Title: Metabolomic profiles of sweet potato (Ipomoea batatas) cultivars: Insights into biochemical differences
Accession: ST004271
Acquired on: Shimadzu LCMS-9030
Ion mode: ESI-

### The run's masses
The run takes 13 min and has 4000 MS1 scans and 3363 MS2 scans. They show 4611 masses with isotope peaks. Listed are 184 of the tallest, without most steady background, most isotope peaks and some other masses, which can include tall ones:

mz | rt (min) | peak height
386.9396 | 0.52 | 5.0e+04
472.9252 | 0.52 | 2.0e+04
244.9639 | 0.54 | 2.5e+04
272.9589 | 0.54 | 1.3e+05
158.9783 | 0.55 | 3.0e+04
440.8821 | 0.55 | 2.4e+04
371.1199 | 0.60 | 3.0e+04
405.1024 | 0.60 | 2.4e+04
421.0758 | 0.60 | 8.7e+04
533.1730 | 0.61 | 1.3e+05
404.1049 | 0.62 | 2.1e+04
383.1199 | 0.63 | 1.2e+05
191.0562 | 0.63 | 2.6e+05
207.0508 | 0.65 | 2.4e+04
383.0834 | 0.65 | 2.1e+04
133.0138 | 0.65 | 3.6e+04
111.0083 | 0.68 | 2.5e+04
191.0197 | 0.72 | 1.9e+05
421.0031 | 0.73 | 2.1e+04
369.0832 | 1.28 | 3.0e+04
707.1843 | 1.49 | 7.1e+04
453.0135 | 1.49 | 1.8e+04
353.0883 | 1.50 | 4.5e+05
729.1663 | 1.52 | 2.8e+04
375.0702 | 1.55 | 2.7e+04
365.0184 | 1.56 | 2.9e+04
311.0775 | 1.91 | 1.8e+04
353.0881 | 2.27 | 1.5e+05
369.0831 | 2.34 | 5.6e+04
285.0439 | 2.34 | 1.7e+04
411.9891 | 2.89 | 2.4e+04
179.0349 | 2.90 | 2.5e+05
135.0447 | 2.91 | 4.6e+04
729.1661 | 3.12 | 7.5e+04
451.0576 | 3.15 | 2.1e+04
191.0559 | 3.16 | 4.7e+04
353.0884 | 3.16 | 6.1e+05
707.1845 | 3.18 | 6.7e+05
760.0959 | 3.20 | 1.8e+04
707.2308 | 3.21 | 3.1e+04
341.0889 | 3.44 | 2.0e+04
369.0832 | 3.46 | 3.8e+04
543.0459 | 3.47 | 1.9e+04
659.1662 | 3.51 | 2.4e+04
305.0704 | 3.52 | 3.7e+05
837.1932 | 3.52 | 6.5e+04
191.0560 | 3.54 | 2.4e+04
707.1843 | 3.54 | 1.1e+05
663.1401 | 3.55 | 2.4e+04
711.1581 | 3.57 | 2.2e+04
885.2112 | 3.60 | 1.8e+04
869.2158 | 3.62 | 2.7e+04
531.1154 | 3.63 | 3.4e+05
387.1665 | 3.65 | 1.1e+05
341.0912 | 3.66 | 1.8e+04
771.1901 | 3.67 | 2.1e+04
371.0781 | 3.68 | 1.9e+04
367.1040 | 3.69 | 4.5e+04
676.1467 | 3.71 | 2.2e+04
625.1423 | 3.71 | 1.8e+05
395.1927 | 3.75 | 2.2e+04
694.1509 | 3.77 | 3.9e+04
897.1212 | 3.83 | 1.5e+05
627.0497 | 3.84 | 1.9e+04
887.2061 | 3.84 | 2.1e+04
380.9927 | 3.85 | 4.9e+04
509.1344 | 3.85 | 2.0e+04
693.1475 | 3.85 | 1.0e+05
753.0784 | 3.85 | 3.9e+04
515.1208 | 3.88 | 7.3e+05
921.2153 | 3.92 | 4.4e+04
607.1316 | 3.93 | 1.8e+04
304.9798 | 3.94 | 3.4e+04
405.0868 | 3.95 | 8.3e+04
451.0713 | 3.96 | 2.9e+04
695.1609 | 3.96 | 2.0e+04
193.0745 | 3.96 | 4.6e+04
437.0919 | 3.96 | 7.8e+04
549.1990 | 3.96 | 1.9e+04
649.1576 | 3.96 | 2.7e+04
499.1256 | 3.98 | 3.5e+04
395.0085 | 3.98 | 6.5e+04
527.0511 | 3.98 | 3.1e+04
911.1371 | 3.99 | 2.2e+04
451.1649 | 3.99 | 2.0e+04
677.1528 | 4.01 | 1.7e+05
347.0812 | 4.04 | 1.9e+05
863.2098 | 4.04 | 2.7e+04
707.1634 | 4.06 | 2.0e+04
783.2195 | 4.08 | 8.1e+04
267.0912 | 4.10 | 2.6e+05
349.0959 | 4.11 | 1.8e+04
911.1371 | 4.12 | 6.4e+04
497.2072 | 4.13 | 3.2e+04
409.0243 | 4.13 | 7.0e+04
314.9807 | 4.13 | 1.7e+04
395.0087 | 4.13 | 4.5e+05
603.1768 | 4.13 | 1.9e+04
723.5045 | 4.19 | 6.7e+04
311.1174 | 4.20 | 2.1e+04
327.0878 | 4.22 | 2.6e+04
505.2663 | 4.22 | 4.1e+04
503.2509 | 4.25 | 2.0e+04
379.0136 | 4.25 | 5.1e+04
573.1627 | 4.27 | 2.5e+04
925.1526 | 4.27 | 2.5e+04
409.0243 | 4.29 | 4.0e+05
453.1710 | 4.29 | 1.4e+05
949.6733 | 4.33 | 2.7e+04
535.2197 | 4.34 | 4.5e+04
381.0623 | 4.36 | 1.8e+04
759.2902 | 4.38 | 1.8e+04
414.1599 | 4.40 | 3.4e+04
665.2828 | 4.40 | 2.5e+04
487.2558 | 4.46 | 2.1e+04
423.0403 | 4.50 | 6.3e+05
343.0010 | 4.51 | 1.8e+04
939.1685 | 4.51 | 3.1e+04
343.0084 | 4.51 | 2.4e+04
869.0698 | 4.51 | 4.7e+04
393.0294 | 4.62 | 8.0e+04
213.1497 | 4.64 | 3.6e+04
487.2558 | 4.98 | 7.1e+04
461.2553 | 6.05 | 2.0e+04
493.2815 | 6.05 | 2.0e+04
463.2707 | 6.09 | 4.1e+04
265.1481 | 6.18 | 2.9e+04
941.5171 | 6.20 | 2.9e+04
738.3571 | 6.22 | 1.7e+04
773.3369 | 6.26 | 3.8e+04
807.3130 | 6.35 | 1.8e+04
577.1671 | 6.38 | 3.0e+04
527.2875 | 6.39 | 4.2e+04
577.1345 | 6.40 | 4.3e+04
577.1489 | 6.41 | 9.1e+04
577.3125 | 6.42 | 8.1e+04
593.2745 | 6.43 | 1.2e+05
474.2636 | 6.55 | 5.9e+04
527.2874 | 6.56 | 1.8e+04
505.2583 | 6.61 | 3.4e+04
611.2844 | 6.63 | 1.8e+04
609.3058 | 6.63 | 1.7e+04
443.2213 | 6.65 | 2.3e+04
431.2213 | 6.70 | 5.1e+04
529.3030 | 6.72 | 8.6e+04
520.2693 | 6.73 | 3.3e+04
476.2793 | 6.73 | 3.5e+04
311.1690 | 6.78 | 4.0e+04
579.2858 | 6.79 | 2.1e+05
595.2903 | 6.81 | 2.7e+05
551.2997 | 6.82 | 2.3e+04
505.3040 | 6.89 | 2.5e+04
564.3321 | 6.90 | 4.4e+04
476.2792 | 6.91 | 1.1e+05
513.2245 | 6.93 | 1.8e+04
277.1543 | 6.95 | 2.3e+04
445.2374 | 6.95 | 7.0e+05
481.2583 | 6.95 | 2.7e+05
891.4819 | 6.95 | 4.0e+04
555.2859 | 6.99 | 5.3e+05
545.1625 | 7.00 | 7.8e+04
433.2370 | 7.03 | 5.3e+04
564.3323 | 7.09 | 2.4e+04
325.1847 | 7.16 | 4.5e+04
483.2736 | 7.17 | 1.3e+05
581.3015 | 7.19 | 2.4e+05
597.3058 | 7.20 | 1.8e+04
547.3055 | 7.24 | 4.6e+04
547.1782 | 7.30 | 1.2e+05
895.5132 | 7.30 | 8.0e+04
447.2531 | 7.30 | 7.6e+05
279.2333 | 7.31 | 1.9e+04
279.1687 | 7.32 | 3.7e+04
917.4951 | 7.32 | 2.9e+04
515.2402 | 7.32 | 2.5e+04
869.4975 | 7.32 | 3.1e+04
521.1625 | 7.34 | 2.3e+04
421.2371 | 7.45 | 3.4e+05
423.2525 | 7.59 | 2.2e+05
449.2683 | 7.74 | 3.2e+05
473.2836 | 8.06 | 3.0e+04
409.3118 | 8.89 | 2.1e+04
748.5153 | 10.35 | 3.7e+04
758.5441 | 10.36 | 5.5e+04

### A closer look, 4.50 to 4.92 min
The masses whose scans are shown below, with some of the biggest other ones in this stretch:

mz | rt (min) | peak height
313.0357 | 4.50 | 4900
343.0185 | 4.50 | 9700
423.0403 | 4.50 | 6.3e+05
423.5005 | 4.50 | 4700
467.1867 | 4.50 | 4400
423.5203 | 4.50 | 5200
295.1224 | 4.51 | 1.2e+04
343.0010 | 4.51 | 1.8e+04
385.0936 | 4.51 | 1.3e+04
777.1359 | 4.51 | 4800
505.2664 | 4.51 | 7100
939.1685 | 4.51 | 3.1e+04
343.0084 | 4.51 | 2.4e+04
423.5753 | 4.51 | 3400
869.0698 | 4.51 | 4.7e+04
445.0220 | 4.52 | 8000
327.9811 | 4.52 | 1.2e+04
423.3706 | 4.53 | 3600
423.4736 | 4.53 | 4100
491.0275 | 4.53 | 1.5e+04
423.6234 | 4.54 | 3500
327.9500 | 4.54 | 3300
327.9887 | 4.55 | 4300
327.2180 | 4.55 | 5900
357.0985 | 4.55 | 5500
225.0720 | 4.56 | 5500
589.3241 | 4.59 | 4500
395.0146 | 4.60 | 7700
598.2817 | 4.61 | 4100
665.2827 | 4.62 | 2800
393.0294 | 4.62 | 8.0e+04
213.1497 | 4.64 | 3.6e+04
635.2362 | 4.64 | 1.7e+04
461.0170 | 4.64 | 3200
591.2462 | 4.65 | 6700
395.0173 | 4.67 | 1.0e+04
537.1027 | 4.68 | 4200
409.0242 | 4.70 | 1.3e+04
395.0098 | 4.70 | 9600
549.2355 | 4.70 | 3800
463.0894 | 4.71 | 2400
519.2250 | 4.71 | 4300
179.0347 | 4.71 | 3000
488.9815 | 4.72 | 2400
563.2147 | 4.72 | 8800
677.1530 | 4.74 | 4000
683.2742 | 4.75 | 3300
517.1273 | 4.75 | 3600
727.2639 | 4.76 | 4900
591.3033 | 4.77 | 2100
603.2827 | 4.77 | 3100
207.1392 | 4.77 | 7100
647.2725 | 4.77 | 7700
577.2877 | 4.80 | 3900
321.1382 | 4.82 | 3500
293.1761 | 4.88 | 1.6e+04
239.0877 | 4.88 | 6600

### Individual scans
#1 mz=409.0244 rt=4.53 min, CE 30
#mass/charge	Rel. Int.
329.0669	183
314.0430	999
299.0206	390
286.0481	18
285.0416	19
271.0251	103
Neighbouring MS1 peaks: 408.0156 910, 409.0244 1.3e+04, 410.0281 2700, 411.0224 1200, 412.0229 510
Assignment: C17H13O10S-; most likely C17H14O10S as [M-H]-. No structure assigned. Estimated probability 0.99. Class: Flavonoids.
Fragment ions:
- 329.0669 C17H13O7- (loss of SO3)
- 314.0430 C16H10O7-•

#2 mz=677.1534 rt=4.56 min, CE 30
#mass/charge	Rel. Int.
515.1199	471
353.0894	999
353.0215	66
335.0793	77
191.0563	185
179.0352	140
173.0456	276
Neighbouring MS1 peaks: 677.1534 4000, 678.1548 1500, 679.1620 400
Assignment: Level 2: 3,4,5-tricaffeoylquinic acid | C34H30O15 | [M-H]- | O=C(C=Cc1ccc(O)c(O)c1)OC1CC(O)(C(=O)O)CC(OC(=O)C=Cc2ccc(O)c(O)c2)C1OC(=O)C=Cc1ccc(O)c(O)c1 Stereochemistry is not determined.
Fragment ions:
- 515.1199 C25H23O12- (loss of C9H6O3)
- 191.0563 C7H11O6- quinate
- 179.0352 C9H7O4- caffeate
- 173.0456 C7H9O5-

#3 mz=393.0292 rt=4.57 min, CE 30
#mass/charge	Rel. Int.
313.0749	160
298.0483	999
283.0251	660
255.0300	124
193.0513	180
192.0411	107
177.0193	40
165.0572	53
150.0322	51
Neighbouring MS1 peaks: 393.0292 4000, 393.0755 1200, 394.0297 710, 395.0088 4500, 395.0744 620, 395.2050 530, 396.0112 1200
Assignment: C17H13O9S-; most likely C17H14O9S as [M-H]-. No structure assigned. Estimated probability 0.97.
Fragment ions:
- 298.0483 C16H10O6-•
- 193.0513 C10H9O4- (loss of C7H4O5S)
- 177.0193 C9H5O4-

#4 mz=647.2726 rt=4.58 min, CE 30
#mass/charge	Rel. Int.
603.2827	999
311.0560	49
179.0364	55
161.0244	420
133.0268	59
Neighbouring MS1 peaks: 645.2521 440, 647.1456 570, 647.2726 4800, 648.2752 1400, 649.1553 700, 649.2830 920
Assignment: C33H43O13-; most likely C33H44O13 as [M-H]-. No structure assigned. Estimated probability 0.97.
Fragment ions:
- 603.2827 C32H43O11- (loss of CO2)
- 311.0560 C17H11O6-
- 161.0244 C9H5O3-

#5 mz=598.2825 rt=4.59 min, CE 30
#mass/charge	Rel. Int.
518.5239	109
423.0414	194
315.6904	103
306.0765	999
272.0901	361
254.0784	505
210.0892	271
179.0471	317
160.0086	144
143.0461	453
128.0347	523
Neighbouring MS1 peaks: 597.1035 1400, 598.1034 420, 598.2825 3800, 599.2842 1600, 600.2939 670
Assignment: Ion formula probably C28H44N3O9S-. Estimated probability 0.71. Class: Carboxylic acids and derivatives.
Fragment ions:
- 272.0901 C12H16O7-•
- 254.0784 C10H12N3O5-
- 143.0461 C5H7N2O3-
- 128.0347 C5H6NO3-

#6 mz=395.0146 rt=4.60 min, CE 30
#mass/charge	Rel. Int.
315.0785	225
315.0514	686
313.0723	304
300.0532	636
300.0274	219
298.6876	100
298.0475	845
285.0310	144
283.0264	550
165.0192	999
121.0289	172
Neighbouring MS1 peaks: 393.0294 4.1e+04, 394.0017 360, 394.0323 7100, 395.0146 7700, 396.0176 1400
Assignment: Tentative formulas, best first: C13H16ClN2O6S2-, score 0.13.

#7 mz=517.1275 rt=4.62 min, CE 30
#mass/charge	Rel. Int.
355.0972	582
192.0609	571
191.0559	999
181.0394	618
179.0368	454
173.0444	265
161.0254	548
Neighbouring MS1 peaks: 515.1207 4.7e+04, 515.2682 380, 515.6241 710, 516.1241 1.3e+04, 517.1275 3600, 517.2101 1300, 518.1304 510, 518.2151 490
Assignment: Ion formula probably C25H23O12-. The selected precursor is its M+2 isotope peak.

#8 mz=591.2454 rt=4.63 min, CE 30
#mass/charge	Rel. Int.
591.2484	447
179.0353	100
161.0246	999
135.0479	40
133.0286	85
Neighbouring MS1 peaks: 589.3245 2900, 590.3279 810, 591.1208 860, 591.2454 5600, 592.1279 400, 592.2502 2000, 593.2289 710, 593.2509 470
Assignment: C30H39O12-; most likely C30H40O12 as [M-H]-. No structure assigned. Estimated probability 0.95.
Fragment ions:
- 591.2484 C30H39O12- precursor
- 179.0353 C9H7O4-
- 161.0246 C9H5O3-
- 133.0286 C8H5O2-

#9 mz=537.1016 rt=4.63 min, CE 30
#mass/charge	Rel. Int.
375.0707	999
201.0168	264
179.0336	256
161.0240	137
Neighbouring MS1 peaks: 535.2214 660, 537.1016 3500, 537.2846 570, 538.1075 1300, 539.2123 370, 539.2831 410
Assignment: [M+Na-2H]- of C25H24O12, probably 3,4-di-O-caffeoylquinic acid, O=C(C=Cc1ccc(O)c(O)c1)OC1CC(O)(C(=O)O)CC(O)C1OC(=O)C=Cc1ccc(O)c(O)c1. This ion alone may not settle the call. Estimated probability 0.74.
Fragment ions:
- 201.0168 C9H6NaO4-
- 161.0240 C9H5O3- (*C(=O)C=Cc1ccc(O)c(O)c1)

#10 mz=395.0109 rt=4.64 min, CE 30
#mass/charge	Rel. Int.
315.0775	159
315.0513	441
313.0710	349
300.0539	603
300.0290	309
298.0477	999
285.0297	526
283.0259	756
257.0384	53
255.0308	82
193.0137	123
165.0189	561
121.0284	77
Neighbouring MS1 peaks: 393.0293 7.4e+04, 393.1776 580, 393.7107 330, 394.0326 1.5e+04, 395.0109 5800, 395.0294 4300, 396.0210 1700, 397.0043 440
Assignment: Ion formula probably C16H11O10S-. Estimated probability 0.78.
Fragment ions:
- 315.0513 C16H11O7- (loss of SO3)
- 298.0477 C16H10O6-•
- 193.0137 C9H5O5-
- 165.0189 C8H5O4-
- 121.0284 C7H5O2-

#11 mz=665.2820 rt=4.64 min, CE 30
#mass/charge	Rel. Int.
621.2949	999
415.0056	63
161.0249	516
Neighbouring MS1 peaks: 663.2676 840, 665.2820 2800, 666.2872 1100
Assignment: Ion formula probably C33H45O14-. This scan alone may not settle the call.

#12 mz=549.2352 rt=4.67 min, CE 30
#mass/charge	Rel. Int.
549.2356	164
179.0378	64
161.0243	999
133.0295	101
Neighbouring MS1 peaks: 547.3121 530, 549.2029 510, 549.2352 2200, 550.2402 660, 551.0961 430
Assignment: C28H37O11-; most likely C28H38O11 as [M-H]-. No structure assigned. Estimated probability 0.95.
Fragment ions:
- 549.2356 C28H37O11- precursor
- 161.0243 C9H5O3-
- 133.0295 C8H5O2-
Chance of each structure for C28H38O11 [M-H]-:
- CC(C=CC1(O)C(C)CC(=O)CC1(C)C)OC1OC(COC(=O)C=Cc2ccc(O)c(O)c2)C(O)C(O)C1O, p=10%
- other, p=90%

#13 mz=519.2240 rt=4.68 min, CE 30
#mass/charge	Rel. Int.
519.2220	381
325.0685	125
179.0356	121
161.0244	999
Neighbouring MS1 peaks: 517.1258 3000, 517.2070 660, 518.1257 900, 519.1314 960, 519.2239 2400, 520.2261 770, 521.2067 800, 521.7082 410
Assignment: Ion formula probably C27H35O10-. Estimated probability 0.62.
Fragment ions:
- 519.2220 C27H35O10- precursor
- 179.0356 C9H7O4-
- 161.0244 C9H5O3-

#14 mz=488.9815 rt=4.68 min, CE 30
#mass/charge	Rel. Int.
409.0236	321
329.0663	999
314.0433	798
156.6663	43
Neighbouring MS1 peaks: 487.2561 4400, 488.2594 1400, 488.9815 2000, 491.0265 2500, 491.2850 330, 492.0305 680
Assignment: Ion formula probably C17H13O13S2-. Estimated probability 0.76.
Fragment ions:
- 409.0236 C17H13O10S- (loss of SO3)
- 314.0433 C16H10O7-•
Chance of each structure for C17H14O13S2 [M-H]-:
- 6-Hydroxyluteolin 6,3'-dimethyl ether 7,4'-disulfate, COc1cc(-c2cc(=O)c3c(O)c(OC)c(OS(=O)(=O)O)cc3o2)ccc1OS(=O)(=O)O, p=13%
- Ombuin 3,3'-di-O-sulfate, COc1cc(O)c2c(=O)c(OS(=O)(=O)O)c(-c3ccc(OC)c(OS(=O)(=O)O)c3)oc2c1, p=4%
- other, p=83%

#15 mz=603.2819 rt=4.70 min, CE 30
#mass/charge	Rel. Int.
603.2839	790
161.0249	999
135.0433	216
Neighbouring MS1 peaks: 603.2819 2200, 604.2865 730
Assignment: Appears at about the same time as scan 4, whose fragments include this mass, so it may be a piece formed before the scan. From this scan alone: Ion formula probably C32H43O11-. Estimated probability 0.68.
Fragment ions:
- 603.2839 C32H43O11- precursor
- 161.0249 C9H5O3-

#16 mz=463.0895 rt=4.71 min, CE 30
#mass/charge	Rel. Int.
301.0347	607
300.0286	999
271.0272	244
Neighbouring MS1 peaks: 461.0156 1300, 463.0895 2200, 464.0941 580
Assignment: [M-H]- of C21H20O12; probably Hyperoside, O=c1c(OC2OC(CO)C(O)C(O)C2O)c(-c2ccc(O)c(O)c2)oc2cc(O)cc(O)c12 or a near isomer. Estimated probability 0.81.
Fragment ions:
- 301.0347 C15H9O7- (loss of C6H10O5)
- 300.0286 C15H8O7-•
Chance of each structure for C21H20O12 [M-H]-:
- Hyperoside, O=c1c(OC2OC(CO)C(O)C(O)C2O)c(-c2ccc(O)c(O)c2)oc2cc(O)cc(O)c12, p=28%
- Isoquercitroside, O=c1c(OC2OC(C(O)CO)C(O)C2O)c(-c2ccc(O)c(O)c2)oc2cc(O)cc(O)c12, p=9%
- other, p=63%

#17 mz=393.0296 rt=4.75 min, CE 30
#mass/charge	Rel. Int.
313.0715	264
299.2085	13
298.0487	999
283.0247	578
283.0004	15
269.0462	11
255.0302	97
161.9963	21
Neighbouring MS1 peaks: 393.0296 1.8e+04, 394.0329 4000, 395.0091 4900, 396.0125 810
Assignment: C17H13O9S-; most likely C17H14O9S as [M-H]-. No structure assigned. Estimated probability 0.99.
Fragment ions:
- 313.0715 C17H13O6- (loss of SO3)
- 298.0487 C16H10O6-•

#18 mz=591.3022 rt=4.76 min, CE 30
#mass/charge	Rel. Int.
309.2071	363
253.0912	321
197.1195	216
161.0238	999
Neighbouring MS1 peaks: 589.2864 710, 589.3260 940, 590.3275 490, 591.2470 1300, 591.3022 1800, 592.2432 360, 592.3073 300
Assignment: Ion formula probably C28H47O13-. This scan alone may not settle the call. Estimated probability 0.80.
Fragment ions:
- 309.2071 C18H29O4-
- 253.0912 C9H17O8-
- 161.0238 C9H5O3-

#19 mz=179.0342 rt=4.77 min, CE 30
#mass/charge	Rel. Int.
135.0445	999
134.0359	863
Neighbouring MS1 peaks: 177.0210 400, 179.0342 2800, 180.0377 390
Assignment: Composition C9H7O4-; not identified further. Possibly formed in the source. Estimated probability 0.91.
Fragment ions:
- 135.0445 C8H7O2- (loss of CO2)

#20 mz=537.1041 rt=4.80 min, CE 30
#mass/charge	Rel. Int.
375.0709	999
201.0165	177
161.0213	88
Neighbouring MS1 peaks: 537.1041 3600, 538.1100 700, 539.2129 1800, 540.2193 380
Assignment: [M+Na-2H]- of C25H24O12; best candidate, uncertain: 3,4-di-O-caffeoylquinic acid, O=C(C=Cc1ccc(O)c(O)c1)OC1CC(O)(C(=O)O)CC(O)C1OC(=O)C=Cc1ccc(O)c(O)c1. This ion alone may not settle the call. Estimated probability 0.69.
Fragment ions:
- 201.0165 C9H6NaO4-
- 161.0213 C7H6NaO3-

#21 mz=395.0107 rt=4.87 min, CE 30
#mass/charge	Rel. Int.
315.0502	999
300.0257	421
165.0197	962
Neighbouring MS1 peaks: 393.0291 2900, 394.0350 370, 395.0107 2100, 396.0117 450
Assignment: C16H11O10S-; most likely C16H12O10S as [M-H]-. No structure assigned. Estimated probability 0.98.
Fragment ions:
- 315.0502 C16H11O7- (loss of SO3)
- 300.0257 C15H8O7-•
- 165.0197 C8H5O4-
Chance of each structure for C16H12O10S [M-H]-:
- Rhamnetin 3-O-sulfate, COc1cc(O)c2c(=O)c(OS(=O)(=O)O)c(-c3ccc(O)c(O)c3)oc2c1, p=7%
- COc1cc(O)c2c(=O)c(O)c(-c3ccc(O)c(OS(=O)(=O)O)c3)oc2c1 (in silico), p=7%
- other, p=86%

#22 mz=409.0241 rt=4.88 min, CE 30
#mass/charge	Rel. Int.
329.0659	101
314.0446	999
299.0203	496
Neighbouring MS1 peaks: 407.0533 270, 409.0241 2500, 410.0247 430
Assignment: C17H13O10S-; most likely C17H14O10S as [M-H]-. No structure assigned.

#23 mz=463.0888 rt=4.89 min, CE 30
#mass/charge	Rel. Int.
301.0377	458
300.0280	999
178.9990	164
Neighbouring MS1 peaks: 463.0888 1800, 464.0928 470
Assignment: [M-H]- of C21H20O12; probably Hyperoside, O=c1c(OC2OC(CO)C(O)C(O)C2O)c(-c2ccc(O)c(O)c2)oc2cc(O)cc(O)c12 or a near isomer. Estimated probability 0.80. Class: Flavonoids.
Fragment ions:
- 300.0280 C15H8O7-•
Chance of each structure for C21H20O12 [M-H]-:
- Hyperoside, O=c1c(OC2OC(CO)C(O)C(O)C2O)c(-c2ccc(O)c(O)c2)oc2cc(O)cc(O)c12, p=28%
- Isoquercitroside, O=c1c(OC2OC(C(O)CO)C(O)C2O)c(-c2ccc(O)c(O)c2)oc2cc(O)cc(O)c12, p=9%
- other, p=63%

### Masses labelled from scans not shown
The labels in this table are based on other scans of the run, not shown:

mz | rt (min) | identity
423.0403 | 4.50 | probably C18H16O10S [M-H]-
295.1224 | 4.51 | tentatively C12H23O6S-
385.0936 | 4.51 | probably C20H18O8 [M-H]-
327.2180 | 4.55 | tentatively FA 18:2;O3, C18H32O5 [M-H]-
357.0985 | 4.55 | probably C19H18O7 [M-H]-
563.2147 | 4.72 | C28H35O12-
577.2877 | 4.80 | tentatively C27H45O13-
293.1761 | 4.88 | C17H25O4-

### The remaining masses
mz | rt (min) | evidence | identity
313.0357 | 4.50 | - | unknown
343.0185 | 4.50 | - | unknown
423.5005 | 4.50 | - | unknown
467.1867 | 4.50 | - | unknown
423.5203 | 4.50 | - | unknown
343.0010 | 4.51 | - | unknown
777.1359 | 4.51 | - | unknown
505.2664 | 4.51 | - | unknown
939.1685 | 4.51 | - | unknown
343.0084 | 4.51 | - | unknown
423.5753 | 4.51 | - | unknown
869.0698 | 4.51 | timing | probably [2M+Na-2H]- of the molecule that gives 423.0403 (C18H16O10S)
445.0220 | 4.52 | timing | probably [M+Na-2H]- of the molecule that gives 423.0403 (C18H16O10S)
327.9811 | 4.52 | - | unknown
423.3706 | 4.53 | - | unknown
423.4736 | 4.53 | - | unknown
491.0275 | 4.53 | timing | probably [M-H+HCOONa]- of the molecule that gives 423.0403 (C18H16O10S)
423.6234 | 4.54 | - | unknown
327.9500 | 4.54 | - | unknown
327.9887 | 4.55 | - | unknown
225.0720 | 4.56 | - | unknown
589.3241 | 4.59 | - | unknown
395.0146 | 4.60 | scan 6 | unknown
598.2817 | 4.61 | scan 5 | tentatively C28H44N3O9S-
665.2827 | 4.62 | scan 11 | tentatively C33H45O14-
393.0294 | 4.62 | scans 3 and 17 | probably C17H14O9S [M-H]-
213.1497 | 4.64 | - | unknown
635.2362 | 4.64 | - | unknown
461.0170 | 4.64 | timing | probably [M-H+HCOONa]- of the molecule that gives 393.0294 (C17H14O9S)
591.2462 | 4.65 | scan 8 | probably C30H40O12 [M-H]-
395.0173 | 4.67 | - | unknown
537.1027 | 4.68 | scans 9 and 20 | likely 3,4-di-O-caffeoylquinic acid, C25H24O12 [M+Na-2H]-
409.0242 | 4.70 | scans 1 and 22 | probably C17H14O10S [M-H]-
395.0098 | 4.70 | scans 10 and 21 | probably C16H12O10S [M-H]-
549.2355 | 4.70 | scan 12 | probably C28H38O11 [M-H]-
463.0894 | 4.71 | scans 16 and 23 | likely Hyperoside or an isomer, C21H20O12 [M-H]-
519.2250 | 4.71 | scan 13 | tentatively C27H35O10-
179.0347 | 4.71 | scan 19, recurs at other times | C9H7O4- (perhaps background, or a peak's tail)
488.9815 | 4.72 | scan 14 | tentatively C17H13O13S2-
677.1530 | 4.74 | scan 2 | putatively 3,4,5-tricaffeoylquinic acid, C34H30O15 [M-H]-
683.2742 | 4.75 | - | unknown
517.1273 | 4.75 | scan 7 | perhaps an isotope peak of C25H23O12-
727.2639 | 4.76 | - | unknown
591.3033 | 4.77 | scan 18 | tentatively C28H47O13-
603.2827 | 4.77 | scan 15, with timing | C32H43O11-, probably an in-source fragment of the molecule that gives 647.2725 (C33H44O13)
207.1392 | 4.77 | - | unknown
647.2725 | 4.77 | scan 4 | probably C33H44O13 [M-H]-
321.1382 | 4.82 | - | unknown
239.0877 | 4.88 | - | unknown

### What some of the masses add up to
- At 4.50 min, 4 masses probably come from one molecule, C18H16O10S: 423.0403 [M-H]-, 445.0220 [M+Na-2H]-, 491.0275 [M-H+HCOONa]- and 869.0698 [2M+Na-2H]-.
- At 4.62 min, 2 masses probably come from one molecule, C17H14O9S: 393.0294 [M-H]- and 461.0170 [M-H+HCOONa]-.
- At 4.77 min, 2 masses probably come from one molecule, C33H44O13: 647.2725 [M-H]- and 603.2827 fragment.